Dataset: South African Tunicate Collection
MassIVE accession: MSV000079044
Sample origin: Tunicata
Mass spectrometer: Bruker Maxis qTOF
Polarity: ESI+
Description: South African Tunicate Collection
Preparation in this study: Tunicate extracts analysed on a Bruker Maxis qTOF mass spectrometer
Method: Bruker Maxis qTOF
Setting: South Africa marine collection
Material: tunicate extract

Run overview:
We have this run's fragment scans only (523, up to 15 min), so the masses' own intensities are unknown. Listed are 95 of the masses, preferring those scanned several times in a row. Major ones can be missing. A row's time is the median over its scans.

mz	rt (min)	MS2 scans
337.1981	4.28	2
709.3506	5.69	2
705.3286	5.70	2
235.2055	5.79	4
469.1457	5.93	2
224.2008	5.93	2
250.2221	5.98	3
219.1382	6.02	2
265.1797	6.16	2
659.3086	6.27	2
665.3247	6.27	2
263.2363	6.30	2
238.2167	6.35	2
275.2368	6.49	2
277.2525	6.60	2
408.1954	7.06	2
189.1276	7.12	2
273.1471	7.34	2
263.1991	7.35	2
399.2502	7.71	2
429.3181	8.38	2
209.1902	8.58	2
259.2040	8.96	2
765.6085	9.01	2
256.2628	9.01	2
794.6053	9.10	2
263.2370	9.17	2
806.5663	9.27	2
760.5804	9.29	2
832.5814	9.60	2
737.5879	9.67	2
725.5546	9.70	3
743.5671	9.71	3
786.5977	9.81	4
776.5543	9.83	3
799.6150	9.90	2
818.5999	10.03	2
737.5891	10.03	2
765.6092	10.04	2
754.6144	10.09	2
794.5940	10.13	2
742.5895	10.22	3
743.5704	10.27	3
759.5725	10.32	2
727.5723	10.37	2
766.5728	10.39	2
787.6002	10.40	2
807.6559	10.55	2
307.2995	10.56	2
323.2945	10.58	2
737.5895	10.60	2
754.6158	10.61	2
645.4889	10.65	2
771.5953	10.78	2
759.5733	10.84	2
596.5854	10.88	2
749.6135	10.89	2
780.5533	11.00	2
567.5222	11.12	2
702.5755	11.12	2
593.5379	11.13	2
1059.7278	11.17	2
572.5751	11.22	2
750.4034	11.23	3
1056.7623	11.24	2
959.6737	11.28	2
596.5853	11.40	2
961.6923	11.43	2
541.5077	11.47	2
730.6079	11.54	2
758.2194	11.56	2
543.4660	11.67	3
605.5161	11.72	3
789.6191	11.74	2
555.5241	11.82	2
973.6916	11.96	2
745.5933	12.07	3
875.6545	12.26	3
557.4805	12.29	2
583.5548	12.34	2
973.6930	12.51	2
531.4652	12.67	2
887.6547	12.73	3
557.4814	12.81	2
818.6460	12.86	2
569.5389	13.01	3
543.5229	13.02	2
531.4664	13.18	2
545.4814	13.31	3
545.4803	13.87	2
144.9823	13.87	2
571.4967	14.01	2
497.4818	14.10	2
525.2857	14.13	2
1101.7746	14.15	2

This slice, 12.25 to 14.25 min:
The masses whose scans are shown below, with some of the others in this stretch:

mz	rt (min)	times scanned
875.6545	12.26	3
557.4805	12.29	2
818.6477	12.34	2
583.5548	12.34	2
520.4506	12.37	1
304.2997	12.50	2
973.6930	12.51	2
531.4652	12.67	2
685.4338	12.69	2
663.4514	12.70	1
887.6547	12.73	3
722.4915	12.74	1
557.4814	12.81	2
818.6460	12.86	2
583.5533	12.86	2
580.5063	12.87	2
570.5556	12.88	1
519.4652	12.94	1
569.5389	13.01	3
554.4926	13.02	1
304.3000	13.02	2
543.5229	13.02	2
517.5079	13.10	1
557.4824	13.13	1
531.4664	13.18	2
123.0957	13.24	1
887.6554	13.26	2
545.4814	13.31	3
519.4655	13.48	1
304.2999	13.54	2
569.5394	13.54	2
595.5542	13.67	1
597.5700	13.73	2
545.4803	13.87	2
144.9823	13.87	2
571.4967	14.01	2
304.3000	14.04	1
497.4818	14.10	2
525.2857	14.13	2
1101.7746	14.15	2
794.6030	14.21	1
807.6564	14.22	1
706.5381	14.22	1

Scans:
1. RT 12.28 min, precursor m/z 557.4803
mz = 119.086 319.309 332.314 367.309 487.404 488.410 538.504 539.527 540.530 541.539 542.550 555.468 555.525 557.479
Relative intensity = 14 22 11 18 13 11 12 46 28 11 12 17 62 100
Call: Small ions: 119.086 C9H11+.

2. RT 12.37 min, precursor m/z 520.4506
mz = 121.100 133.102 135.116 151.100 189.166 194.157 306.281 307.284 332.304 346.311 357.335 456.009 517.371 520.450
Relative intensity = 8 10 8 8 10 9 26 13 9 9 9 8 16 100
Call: Small ions: 133.102 C10H13+.

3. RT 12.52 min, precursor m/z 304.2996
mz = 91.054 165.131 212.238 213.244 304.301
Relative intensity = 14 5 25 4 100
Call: [M]+ of C21H38N: Benzododecinium, CCCCCCCCCCCC[N+](C)(C)Cc1ccccc1, or an isomer much like it. Likely class: Benzene and substituted derivatives.
Assigned peaks: m/z 304.301 precursor; m/z 212.238 C14H30N+ loss of C7H8; m/z 91.054 C7H7+

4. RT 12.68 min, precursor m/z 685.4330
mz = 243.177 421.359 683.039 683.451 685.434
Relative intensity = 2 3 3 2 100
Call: The ion is C42H63NaO4P+. Another ion of the same compound would help confirm this.
Assigned peaks: m/z 685.434 precursor; m/z 243.177 C17H23O+

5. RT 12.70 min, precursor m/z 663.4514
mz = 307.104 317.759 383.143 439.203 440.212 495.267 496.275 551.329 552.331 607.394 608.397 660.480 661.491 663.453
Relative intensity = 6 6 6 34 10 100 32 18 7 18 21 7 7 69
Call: [M+H]+ of C42H63O4P. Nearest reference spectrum Tris(2,4-di-tert-butylphenyl)phosphate, CC(C)(C)c1ccc(OP(=O)(Oc2ccc(C(C)(C)C)cc2C(C)(C)C)Oc2ccc(C(C)(C)C)cc2C(C)(C)C)c(C(C)(C)C)c1; the fit is partial, so an isomer is as likely.
Assigned peaks: m/z 663.453 precursor; m/z 607.394 C38H56O4P+ loss of C4H8; m/z 551.329 C34H48O4P+; m/z 495.267 C30H40O4P+; m/z 439.203 C26H32O4P+; m/z 383.143 C22H24O4P+

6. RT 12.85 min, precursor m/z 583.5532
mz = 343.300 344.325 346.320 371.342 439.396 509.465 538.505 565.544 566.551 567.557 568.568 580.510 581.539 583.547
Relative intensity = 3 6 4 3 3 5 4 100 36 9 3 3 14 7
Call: Formula candidates: C39H71N2O+ 0.68. If right, neutral C39H70N2O, [M+H]+. Precursor loses H2O to 565.544.

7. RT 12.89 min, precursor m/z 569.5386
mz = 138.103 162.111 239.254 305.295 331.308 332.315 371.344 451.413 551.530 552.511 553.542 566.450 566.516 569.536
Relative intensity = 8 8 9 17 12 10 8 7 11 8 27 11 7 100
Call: Precursor loses NH3 to 552.511, H2O to 551.530.

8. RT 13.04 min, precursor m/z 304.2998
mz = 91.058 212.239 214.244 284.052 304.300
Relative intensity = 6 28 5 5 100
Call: The ion is C21H38N+. Likely class: Benzene and substituted derivatives.
Assigned peaks: m/z 304.300 precursor; m/z 212.239 C14H30N+ loss of C7H8

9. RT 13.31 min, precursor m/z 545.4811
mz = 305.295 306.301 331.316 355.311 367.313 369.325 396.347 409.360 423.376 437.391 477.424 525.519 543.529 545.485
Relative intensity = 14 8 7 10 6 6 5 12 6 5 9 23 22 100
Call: Unassigned.

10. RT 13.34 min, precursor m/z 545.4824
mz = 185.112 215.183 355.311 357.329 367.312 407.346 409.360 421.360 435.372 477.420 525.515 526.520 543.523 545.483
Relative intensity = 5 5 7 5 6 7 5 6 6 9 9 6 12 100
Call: Precursor loses C5H8 to 477.420.

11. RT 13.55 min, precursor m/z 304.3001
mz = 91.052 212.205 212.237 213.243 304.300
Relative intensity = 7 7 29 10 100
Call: [M]+ of C21H38N: Benzododecinium, CCCCCCCCCCCC[N+](C)(C)Cc1ccccc1, or an isomer much like it.
Assigned peaks: m/z 304.300 precursor; m/z 212.237 C14H30N+ loss of C7H8

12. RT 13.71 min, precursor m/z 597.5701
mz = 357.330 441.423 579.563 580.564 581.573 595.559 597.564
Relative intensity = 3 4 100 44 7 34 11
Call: Reads as inorganic or metal-containing ion.

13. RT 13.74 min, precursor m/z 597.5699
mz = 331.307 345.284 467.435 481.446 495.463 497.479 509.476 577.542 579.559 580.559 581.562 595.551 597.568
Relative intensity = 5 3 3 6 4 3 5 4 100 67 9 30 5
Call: Reads as inorganic or metal-containing ion.

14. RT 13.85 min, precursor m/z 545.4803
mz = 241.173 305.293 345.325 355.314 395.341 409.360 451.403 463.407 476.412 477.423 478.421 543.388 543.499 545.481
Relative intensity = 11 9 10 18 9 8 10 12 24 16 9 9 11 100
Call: Formula candidates: C38H61N2+ 0.13.

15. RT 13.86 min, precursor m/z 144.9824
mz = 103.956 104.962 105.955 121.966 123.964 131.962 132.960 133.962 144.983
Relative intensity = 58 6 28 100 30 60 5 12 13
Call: Reads as inorganic or metal-containing ion.

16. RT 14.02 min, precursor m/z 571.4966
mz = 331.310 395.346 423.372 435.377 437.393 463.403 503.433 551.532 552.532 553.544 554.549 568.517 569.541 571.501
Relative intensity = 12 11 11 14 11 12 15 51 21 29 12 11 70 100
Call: Precursor loses C5H8 to 503.433.

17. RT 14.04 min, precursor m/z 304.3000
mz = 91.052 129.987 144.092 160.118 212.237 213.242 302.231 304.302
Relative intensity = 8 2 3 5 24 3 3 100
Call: [M]+ of C21H38N: Benzododecinium, CCCCCCCCCCCC[N+](C)(C)Cc1ccccc1, or an isomer much like it.
Assigned peaks: m/z 304.302 precursor; m/z 212.237 C14H30N+ loss of C7H8

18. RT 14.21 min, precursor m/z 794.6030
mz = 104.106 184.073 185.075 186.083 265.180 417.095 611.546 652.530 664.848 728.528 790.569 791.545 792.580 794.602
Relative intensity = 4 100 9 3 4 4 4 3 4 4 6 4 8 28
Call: Level 3: PC O-38:5 | C46H84NO7P | [M+H]+.
Assigned peaks: m/z 794.602 precursor; m/z 265.180 C16H25O3+; m/z 184.073 C5H15NO4P+

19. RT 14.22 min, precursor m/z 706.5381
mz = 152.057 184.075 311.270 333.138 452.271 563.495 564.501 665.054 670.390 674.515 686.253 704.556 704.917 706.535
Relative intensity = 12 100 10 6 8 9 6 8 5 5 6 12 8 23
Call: Level 3: PC 30:0 | C38H76NO8P | [M+H]+.
Assigned peaks: m/z 706.535 precursor; m/z 674.515 C37H73NO7P+ loss of CH4O; m/z 564.501 C35H66NO4+

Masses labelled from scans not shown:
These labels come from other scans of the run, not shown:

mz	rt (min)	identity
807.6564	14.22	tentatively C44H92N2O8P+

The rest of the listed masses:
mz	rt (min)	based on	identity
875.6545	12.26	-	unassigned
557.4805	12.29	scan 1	unassigned
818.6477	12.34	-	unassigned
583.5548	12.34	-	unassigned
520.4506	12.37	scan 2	unassigned
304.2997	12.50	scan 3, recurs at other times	Benzododecinium or an isomer, C21H38N [M]+, usually a lab contaminant (perhaps background, or a peak's tail)
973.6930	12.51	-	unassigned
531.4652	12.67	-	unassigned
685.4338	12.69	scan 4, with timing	probably [M+Na]+ of the molecule that gives 663.4514 (tentatively Tris(2,4-di-tert-butylphenyl)phosphate or an isomer), usually a lab contaminant
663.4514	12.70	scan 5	tentatively Tris(2,4-di-tert-butylphenyl)phosphate or an isomer, C42H63O4P [M+H]+, usually a lab contaminant
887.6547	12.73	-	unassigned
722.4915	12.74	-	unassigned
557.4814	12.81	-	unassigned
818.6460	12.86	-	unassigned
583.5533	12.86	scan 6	unassigned
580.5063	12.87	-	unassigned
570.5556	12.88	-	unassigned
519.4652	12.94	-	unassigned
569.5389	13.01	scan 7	unassigned
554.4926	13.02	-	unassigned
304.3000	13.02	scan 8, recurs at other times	C21H38N+ (perhaps background, or a peak's tail)
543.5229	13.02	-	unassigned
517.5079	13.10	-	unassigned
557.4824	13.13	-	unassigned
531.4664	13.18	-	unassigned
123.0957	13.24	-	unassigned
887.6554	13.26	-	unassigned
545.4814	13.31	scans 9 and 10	unassigned
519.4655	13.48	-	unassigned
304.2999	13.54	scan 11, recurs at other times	Benzododecinium or an isomer, C21H38N [M]+, usually a lab contaminant (perhaps background, or a peak's tail)
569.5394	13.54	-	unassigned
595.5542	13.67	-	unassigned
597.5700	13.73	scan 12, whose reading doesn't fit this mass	unassigned
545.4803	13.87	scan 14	unassigned
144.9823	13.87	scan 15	probably an inorganic or metal-containing ion
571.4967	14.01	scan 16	unassigned
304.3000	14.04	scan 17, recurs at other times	Benzododecinium or an isomer, C21H38N [M]+, usually a lab contaminant (perhaps background, or a peak's tail)
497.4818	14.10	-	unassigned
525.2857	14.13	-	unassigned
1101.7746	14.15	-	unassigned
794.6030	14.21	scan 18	PC O-38:5, C46H84NO7P [M+H]+
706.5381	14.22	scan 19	PC 30:0, C38H76NO8P [M+H]+

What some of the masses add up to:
- At 12.70 min, 2 masses probably come from one molecule, tentatively Tris(2,4-di-tert-butylphenyl)phosphate or an isomer (C42H63O4P), usually a lab contaminant: 663.4514 [M+H]+ and 685.4338 [M+Na]+.